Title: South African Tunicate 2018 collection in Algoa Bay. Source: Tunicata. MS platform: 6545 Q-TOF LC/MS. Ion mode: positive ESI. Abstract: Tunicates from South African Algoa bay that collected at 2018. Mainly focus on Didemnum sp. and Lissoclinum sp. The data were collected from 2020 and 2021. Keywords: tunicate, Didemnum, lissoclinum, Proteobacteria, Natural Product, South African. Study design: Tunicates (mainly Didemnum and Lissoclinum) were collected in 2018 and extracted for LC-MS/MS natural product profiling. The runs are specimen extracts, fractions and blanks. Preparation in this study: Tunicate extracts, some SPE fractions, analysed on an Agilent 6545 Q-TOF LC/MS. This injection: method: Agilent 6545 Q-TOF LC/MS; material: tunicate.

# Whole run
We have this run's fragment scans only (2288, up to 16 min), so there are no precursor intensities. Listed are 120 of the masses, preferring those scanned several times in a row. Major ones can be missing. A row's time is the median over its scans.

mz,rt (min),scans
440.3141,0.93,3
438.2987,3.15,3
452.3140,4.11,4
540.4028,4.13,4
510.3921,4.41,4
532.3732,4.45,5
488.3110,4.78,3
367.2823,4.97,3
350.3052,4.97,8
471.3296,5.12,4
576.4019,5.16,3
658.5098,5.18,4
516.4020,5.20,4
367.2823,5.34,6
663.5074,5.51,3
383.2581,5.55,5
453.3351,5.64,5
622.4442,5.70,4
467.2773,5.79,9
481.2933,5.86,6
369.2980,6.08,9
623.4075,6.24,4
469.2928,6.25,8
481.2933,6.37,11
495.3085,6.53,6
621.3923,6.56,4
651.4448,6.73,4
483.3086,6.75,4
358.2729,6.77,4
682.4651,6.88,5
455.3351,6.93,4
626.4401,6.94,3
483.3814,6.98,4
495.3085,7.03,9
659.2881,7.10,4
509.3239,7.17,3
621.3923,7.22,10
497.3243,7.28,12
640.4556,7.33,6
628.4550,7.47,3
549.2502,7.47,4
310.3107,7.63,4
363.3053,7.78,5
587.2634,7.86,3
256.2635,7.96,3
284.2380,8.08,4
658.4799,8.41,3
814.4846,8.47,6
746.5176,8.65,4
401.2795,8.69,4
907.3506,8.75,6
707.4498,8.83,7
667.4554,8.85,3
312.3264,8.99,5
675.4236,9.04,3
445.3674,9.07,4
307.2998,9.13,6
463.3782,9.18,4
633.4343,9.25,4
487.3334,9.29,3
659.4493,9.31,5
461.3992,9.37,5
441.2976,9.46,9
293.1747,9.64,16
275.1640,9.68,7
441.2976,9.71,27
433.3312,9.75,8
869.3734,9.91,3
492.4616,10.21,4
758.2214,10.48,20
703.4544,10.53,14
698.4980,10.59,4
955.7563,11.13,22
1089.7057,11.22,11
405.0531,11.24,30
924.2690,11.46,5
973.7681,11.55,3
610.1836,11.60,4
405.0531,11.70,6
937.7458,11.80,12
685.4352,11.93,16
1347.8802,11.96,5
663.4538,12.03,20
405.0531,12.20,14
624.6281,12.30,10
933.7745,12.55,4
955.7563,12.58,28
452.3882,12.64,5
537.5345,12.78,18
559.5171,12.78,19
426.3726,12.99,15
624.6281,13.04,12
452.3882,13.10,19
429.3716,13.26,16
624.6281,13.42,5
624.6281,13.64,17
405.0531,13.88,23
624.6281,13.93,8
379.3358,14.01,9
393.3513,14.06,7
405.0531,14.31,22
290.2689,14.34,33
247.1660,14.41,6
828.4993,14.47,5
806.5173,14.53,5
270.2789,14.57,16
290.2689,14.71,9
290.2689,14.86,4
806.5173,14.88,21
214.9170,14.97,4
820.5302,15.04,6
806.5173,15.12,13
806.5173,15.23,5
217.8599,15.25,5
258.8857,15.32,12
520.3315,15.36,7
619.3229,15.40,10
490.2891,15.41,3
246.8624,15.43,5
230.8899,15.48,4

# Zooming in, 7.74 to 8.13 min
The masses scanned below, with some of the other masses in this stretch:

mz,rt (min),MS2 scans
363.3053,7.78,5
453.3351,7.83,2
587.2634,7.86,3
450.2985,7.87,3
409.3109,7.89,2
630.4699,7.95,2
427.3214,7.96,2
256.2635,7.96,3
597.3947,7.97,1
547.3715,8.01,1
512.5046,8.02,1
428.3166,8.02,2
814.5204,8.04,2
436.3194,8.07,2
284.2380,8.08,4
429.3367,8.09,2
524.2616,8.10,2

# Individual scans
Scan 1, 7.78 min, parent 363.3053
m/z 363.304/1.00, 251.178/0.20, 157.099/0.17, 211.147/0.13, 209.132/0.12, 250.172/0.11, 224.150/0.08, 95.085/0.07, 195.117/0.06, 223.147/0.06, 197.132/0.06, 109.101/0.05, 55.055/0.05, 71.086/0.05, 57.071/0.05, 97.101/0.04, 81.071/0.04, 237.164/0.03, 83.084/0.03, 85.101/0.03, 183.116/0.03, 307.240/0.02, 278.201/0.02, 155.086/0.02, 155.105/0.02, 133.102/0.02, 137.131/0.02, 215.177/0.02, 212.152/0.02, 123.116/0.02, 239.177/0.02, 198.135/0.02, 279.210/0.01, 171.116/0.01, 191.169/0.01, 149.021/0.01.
The ion is C27H39+.
Assigned peaks: 55.055: C4H7+ | 57.071: C4H9+ | 71.086: C5H11+ | 81.071: C6H9+ | 85.101: C6H13+ | 95.085: C7H11+ | 97.101: C7H13+ | 109.101: C8H13+ | 123.116: C9H15+ | 133.102: C10H13+ | 155.086: C12H11+ | 171.116: C13H15+ | 183.116: C14H15+ | 195.117: C15H15+ | 197.132: C15H17+ | 209.132: C16H17+ | 223.147: C17H19+ | 237.164: C18H21+ | 250.172: C19H22+• | 251.178: C19H23+ | 278.201: C21H26+• | 279.210: C21H27+ | 307.240: C23H31+ | 363.304: C27H39+ (precursor)

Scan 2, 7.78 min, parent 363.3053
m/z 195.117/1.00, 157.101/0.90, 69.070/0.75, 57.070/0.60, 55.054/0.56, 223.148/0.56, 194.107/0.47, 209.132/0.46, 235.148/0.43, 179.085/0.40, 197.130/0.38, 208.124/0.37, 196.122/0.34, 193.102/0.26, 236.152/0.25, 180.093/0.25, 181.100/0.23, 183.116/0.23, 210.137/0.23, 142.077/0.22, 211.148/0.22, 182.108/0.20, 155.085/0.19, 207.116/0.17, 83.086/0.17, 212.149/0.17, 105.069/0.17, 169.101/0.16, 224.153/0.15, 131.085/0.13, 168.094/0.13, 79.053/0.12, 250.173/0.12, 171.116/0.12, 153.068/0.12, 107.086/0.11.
Best ion formula, uncertain: C27H39+. This scan alone may not settle the call.
Assigned peaks: 55.054: C4H7+ | 57.070: C4H9+ | 69.070: C5H9+ | 83.086: C6H11+ | 105.069: C8H9+ | 107.086: C8H11+ | 131.085: C10H11+ | 142.077: C11H10+• | 155.085: C12H11+ | 157.101: C12H13+ | 168.094: C13H12+• | 169.101: C13H13+ | 171.116: C13H15+ | 179.085: C14H11+ | 180.093: C14H12+• | 182.108: C14H14+• | 193.102: C15H13+ | 195.117: C15H15+ | 207.116: C16H15+ | 208.124: C16H16+• | 209.132: C16H17+ | 211.148: C16H19+ | 223.148: C17H19+ | 235.148: C18H19+ | 250.173: C19H22+•

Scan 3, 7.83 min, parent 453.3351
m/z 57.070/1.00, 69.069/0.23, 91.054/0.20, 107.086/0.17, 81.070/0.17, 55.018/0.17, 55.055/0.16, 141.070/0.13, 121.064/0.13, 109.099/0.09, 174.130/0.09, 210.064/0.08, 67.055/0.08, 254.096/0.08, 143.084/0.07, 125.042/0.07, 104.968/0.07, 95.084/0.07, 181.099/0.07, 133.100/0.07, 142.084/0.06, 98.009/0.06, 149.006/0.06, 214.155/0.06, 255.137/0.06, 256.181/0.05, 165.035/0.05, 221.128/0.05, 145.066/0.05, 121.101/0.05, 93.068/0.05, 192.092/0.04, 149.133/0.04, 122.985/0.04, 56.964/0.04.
Tentatively Boldenone undecylenate, C=CCCCCCCCCC(=O)OC1CCC2C3CCC4=CC(=O)C=CC4(C)C3CCC12C or a related isomer (C30H44O3, [M+H]+).
Assigned peaks: 55.018: C3H3O+ | 57.070: C4H9+ | 67.055: C5H7+ | 69.069: C5H9+ | 81.070: C6H9+ | 91.054: C7H7+ | 107.086: C8H11+ | 121.064: C8H9O+ | 121.101: C9H13+ | 141.070: C11H9+ | 149.133: C11H17+ | 255.137: C17H19O2+

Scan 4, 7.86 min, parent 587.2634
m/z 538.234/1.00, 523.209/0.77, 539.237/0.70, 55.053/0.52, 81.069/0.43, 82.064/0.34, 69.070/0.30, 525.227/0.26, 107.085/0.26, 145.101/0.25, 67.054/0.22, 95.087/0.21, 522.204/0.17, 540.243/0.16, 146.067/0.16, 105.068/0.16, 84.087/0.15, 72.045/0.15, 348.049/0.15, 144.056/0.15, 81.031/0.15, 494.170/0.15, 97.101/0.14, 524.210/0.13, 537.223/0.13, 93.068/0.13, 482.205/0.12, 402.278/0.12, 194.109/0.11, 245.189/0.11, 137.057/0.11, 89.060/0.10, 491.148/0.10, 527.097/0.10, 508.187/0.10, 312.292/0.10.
Best ion formula, uncertain: C34H36N4NaO4+. Another ion of the same compound would help confirm this.
Assigned peaks: 55.053: C4H7+ | 67.054: C5H7+ | 69.070: C5H9+ | 72.045: C3H6NO+ | 81.031: C3H6NaO+ | 82.064: C5H8N+ | 97.101: C7H13+ | 107.085: C8H11+ | 137.057: C6H10NaO2+ | 144.056: C8H6N3+ | 145.101: C11H13+ | 194.109: C15H14+• | 245.189: C17H25O+

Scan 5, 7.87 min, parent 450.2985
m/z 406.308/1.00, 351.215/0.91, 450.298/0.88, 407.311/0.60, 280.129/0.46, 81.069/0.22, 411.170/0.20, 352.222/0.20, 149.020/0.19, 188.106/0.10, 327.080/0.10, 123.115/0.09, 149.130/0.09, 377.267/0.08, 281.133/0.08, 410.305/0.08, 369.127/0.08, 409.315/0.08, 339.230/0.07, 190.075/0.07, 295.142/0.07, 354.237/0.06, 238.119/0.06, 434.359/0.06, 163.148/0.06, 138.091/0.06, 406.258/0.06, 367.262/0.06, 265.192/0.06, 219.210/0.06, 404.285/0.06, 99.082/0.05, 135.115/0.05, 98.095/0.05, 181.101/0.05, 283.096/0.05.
Losses from the precursor: CO2 to 406.308. Low-mass fragments fit 163.148 C12H19+, 81.069 C6H9+.

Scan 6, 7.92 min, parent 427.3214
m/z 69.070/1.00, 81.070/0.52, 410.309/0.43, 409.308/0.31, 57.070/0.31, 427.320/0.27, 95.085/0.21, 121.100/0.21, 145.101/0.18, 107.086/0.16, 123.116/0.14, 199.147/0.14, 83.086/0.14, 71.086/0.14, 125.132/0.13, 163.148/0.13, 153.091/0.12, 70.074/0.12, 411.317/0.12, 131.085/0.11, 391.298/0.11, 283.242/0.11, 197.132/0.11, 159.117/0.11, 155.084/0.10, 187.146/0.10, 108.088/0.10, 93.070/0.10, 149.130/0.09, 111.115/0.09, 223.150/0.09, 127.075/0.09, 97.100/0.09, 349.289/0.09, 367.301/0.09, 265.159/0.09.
Best ion formula, uncertain: C28H43O3+.
Assigned peaks: 57.070: C4H9+ | 69.070: C5H9+ | 71.086: C5H11+ | 81.070: C6H9+ | 83.086: C6H11+ | 93.070: C7H9+ | 95.085: C7H11+ | 107.086: C8H11+ | 123.116: C9H15+ | 125.132: C9H17+ | 127.075: C7H11O2+ | 131.085: C10H11+ | 145.101: C11H13+ | 153.091: C9H13O2+ | 159.117: C12H15+ | 163.148: C12H19+ | 197.132: C15H17+ | 199.147: C15H19+ | 283.242: C21H31+ | 349.289: C26H37+ | 367.301: C26H39O+ | 391.298: C28H39O+ | 409.308: C28H41O2+ | 427.320: C28H43O3+ (precursor)

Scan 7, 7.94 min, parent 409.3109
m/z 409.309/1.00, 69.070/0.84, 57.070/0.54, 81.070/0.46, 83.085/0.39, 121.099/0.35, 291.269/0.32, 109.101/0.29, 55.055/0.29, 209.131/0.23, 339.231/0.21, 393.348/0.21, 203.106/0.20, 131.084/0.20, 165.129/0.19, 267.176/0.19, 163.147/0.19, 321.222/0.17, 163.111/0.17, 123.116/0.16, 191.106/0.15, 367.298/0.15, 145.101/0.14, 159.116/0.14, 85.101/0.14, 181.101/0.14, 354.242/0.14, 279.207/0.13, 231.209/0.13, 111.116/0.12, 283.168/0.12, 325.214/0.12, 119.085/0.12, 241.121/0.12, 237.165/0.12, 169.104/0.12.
Best ion formula, uncertain: C28H41O2+. Another ion of the same compound would help confirm this.
Assigned peaks: 55.055: C4H7+ | 57.070: C4H9+ | 69.070: C5H9+ | 81.070: C6H9+ | 83.085: C6H11+ | 85.101: C6H13+ | 109.101: C8H13+ | 111.116: C8H15+ | 119.085: C9H11+ | 145.101: C11H13+ | 163.111: C11H15O+ | 163.147: C12H19+ | 181.101: C14H13+ | 191.106: C12H15O2+ | 203.106: C13H15O2+ | 231.209: C17H27+ | 241.121: C16H17O2+ | 283.168: C19H23O2+ | 291.269: C20H35O+ | 321.222: C23H29O+ | 339.231: C23H31O2+ | 367.298: C26H39O+ | 409.309: C28H41O2+ (precursor)

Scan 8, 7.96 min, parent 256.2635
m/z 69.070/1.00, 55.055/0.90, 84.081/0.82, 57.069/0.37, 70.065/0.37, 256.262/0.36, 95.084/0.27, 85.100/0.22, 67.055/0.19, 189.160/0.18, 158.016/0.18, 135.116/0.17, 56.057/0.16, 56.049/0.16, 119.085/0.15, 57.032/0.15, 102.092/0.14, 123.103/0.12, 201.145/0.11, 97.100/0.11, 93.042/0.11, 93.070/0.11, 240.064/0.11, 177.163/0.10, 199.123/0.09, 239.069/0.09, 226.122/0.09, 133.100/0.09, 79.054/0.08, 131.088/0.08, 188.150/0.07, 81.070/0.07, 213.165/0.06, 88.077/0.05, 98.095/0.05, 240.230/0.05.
C16H34NO+; most likely C16H33NO as [M+H]+. No structure assigned.
Assigned peaks: 55.055: C4H7+ | 56.049: C3H6N+ | 57.069: C4H9+ | 67.055: C5H7+ | 69.070: C5H9+ | 70.065: C4H8N+ | 79.054: C6H7+ | 81.070: C6H9+ | 84.081: C5H10N+ | 85.100: C6H13+ | 93.070: C7H9+ | 102.092: C5H12NO+ | 135.116: C10H15+ | 256.262: C16H34NO+ (precursor)

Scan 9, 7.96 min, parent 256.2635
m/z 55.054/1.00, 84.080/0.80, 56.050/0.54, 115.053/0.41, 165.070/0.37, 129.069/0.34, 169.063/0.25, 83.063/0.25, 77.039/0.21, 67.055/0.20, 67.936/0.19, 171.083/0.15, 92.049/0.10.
The ion is C16H34NO+.
Assigned peaks: 55.054: C4H7+ | 56.050: C3H6N+ | 67.055: C5H7+ | 84.080: C5H10N+

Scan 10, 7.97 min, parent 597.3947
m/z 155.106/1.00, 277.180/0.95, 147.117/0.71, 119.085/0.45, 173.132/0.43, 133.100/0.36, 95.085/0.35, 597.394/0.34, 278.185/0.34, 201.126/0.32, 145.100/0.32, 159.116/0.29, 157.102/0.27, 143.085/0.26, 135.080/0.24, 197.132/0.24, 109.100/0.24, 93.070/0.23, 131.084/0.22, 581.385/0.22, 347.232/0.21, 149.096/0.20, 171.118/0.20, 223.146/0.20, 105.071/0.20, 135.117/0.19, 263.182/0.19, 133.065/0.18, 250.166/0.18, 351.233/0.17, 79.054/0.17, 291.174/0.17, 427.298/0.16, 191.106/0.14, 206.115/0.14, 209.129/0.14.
The ion is C40H53O4+. Class: Prenol lipids.
Assigned peaks: 79.054: C6H7+ | 93.070: C7H9+ | 95.085: C7H11+ | 109.100: C8H13+ | 119.085: C9H11+ | 133.065: C9H9O+ | 135.080: C9H11O+ | 135.117: C10H15+ | 143.085: C11H11+ | 145.100: C11H13+ | 147.117: C11H15+ | 149.096: C10H13O+ | 155.106: C9H15O2+ | 157.102: C12H13+ | 159.116: C12H15+ | 171.118: C13H15+ | 173.132: C13H17+ | 191.106: C12H15O2+ | 197.132: C15H17+ | 277.180: C17H25O3+ | 291.174: C21H23O+ | 351.233: C24H31O2+ | 427.298: C31H39O+ | 597.394: C40H53O4+ (precursor)

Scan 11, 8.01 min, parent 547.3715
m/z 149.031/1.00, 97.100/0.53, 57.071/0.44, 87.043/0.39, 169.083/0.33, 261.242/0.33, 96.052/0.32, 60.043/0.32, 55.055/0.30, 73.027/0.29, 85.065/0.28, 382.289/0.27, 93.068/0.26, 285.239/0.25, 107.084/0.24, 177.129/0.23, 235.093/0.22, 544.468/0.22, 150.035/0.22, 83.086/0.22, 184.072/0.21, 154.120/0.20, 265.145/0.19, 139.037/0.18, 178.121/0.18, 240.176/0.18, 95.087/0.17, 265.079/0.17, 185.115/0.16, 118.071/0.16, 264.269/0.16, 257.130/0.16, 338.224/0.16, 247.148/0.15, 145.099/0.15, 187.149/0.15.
Low-mass fragments fit 87.043 C4H7O2+, 83.086 C6H11+, 60.043 C2H6NO+, 55.055 C4H7+.

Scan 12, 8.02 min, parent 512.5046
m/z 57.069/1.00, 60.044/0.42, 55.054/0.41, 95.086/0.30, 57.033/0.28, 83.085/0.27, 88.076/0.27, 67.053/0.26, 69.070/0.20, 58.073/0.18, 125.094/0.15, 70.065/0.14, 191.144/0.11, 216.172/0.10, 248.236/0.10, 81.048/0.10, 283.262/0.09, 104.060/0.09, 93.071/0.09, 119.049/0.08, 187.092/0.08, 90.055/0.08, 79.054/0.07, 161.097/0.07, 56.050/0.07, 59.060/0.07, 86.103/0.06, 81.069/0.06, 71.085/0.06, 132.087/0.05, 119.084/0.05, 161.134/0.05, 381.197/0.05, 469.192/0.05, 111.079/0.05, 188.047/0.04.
Best ion formula, uncertain: C32H66NO3+. This scan alone may not settle the call.
Assigned peaks: 55.054: C4H7+ | 56.050: C3H6N+ | 57.033: C3H5O+ | 57.069: C4H9+ | 60.044: C2H6NO+ | 67.053: C5H7+ | 69.070: C5H9+ | 70.065: C4H8N+ | 71.085: C5H11+ | 79.054: C6H7+ | 81.069: C6H9+ | 83.085: C6H11+ | 88.076: C4H10NO+ | 90.055: C3H8NO2+ | 95.086: C7H11+ | 191.144: C13H19O+ | 283.262: C18H35O2+

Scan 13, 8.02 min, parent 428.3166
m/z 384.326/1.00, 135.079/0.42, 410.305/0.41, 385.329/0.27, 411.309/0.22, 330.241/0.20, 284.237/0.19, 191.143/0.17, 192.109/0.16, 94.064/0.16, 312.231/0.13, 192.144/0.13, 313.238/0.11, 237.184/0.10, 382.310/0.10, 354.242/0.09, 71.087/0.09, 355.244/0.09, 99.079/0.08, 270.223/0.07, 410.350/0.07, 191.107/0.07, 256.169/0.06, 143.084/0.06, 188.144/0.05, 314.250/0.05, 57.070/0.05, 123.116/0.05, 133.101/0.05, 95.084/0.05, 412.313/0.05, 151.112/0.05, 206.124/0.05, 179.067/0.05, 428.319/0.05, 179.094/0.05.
The ion is C27H42NO3+.
Assigned peaks: 57.070: C4H9+ | 94.064: C6H8N+ | 99.079: C6H11O+ | 123.116: C9H15+ | 133.101: C10H13+ | 135.079: C9H11O+ | 151.112: C10H15O+ | 188.144: C13H18N+ | 191.107: C12H15O2+ | 191.143: C13H19O+ | 237.184: C15H25O2+ | 256.169: C17H22NO+ | 270.223: C19H28N+ | 284.237: C20H30N+ | 312.231: C21H30NO+ | 330.241: C21H32NO2+ | 354.242: C23H32NO2+ | 382.310: C26H40NO+ | 384.326: C26H42NO+ | 410.305: C27H40NO2+ | 428.319: C27H42NO3+ (precursor)

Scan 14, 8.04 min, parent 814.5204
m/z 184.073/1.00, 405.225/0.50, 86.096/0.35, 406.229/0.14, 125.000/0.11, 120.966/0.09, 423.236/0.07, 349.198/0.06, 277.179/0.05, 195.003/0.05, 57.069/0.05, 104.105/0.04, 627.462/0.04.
Best ion formula, uncertain: C43H77NO11P+.
Assigned peaks: 57.069: C4H9+ | 86.096: C5H12N+ | 125.000: C2H6O4P+ | 184.073: C5H15NO4P+ | 277.179: C17H25O3+ | 423.236: C23H35O7+

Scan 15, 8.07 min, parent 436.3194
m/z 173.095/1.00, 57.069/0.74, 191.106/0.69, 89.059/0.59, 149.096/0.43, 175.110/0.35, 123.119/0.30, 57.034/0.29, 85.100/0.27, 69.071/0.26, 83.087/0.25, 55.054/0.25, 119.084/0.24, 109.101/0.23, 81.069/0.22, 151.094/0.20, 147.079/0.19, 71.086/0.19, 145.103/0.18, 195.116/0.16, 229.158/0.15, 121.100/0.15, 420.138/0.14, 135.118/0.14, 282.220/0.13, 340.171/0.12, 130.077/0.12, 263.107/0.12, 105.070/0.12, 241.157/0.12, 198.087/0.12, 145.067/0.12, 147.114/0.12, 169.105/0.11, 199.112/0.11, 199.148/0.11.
Low-mass fragments fit 135.118 C10H15+, 109.101 C8H13+, 105.070 C8H9+, 89.059 C4H9O2+, 85.100 C6H13+, 81.069 C6H9+, 71.086 C5H11+, 57.069 C4H9+, 57.034 C3H5O+, 55.054 C4H7+. Often a marker: 89.059 (polyethylene glycol unit); isomers are possible.

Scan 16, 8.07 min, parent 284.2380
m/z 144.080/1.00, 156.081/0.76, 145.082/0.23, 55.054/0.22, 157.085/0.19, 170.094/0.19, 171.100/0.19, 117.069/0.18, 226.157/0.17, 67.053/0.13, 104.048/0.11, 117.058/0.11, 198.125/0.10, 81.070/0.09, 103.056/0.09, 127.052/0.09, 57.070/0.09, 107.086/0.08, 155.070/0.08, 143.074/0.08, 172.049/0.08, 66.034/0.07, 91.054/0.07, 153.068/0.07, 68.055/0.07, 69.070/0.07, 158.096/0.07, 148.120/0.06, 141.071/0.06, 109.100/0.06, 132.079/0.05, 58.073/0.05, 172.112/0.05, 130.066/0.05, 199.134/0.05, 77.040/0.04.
Best ion formula, uncertain: C20H30N+.
Assigned peaks: 55.054: C4H7+ | 57.070: C4H9+ | 66.034: C4H4N+ | 67.053: C5H7+ | 69.070: C5H9+ | 81.070: C6H9+ | 91.054: C7H7+ | 107.086: C8H11+ | 109.100: C8H13+ | 117.058: C8H7N+• | 117.069: C9H9+ | 130.066: C9H8N+ | 141.071: C11H9+ | 144.080: C10H10N+ | 156.081: C11H10N+ | 158.096: C11H12N+ | 172.112: C12H14N+

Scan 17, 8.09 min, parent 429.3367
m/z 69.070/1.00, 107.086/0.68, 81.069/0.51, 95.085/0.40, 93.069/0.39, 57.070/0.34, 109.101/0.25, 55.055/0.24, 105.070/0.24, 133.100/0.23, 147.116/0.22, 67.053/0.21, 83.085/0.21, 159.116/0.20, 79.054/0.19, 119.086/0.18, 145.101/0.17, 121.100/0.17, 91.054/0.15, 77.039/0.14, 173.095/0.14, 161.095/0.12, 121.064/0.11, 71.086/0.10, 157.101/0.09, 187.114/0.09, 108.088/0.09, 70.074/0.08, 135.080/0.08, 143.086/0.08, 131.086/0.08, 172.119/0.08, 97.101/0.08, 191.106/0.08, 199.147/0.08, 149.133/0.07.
Ergosterol peroxide, C28H44O3, [M+H]+, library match (level 2). SMILES C1CC2(C)C(C(C)C=CC(C)C(C)C)CCC2C23C=CC4(CC(O)CCC4(C)C12)OO3.
Assigned peaks: 55.055: C4H7+ | 57.070: C4H9+ | 67.053: C5H7+ | 69.070: C5H9+ | 71.086: C5H11+ from *C(C)C(C)C | 79.054: C6H7+ | 81.069: C6H9+ | 83.085: C6H11+ | 91.054: C7H7+ | 93.069: C7H9+ | 95.085: C7H11+ | 97.101: C7H13+ from *C=CC(C)C(C)C | 105.070: C8H9+ | 107.086: C8H11+ | 109.101: C8H13+ | 119.086: C9H11+ | 121.064: C8H9O+ | 121.100: C9H13+ | 131.086: C10H11+ | 135.080: C9H11O+ | 143.086: C11H11+ | 145.101: C11H13+ | 147.116: C11H15+ | 157.101: C12H13+ | 159.116: C12H15+ | 191.106: C12H15O2+

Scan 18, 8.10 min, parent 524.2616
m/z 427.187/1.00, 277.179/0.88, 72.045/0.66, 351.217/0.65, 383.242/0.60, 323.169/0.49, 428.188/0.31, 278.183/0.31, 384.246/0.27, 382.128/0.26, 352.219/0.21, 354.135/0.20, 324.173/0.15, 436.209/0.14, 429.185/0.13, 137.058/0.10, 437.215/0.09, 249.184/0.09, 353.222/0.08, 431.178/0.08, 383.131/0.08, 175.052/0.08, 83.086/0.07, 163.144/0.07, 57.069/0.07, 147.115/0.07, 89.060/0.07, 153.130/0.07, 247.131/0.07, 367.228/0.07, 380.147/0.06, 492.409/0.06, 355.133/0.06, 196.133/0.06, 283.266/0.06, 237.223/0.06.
Losses from the precursor: C2H8NO4P to 383.242. Low-mass fragments fit 163.144 C7H19N2O2+, 89.060 C4H9O2+, 83.086 C6H11+, 72.045 C3H6NO+, 57.069 C4H9+.

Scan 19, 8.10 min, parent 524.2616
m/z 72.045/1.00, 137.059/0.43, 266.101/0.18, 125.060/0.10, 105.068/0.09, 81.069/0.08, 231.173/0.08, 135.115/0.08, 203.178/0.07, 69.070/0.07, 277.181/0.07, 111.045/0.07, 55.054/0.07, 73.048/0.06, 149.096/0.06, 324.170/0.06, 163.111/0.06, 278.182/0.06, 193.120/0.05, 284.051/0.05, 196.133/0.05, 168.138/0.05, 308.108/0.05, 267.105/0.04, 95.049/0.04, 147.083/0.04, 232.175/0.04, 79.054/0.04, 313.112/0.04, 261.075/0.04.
Candidate ion formulas, none certain: C28H39NNaO7+, score 0.11. Low-mass fragments fit 149.096 C10H13O+, 111.045 C6H7O2+, 72.045 C3H6NO+, 69.070 C5H9+, 55.054 C4H7+.

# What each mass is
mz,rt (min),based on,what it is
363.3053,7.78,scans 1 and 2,C27H39+
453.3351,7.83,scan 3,"tentatively Boldenone undecylenate or an isomer, C30H44O3 [M+H]+"
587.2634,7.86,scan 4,tentatively C34H36N4NaO4+
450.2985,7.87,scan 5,not assigned
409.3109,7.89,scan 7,tentatively C28H41O2+
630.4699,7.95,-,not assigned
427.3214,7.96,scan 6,tentatively C28H43O3+
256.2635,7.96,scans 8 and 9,probably C16H33NO [M+H]+
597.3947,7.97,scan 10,C40H53O4+
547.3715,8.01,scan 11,not assigned
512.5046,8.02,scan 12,tentatively C32H66NO3+
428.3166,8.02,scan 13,C27H42NO3+
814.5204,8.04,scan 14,tentatively C43H77NO11P+
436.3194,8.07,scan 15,not assigned
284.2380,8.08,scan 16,tentatively C20H30N+
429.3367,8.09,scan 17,"putatively Ergosterol peroxide, C28H44O3 [M+H]+"
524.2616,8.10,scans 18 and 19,not assigned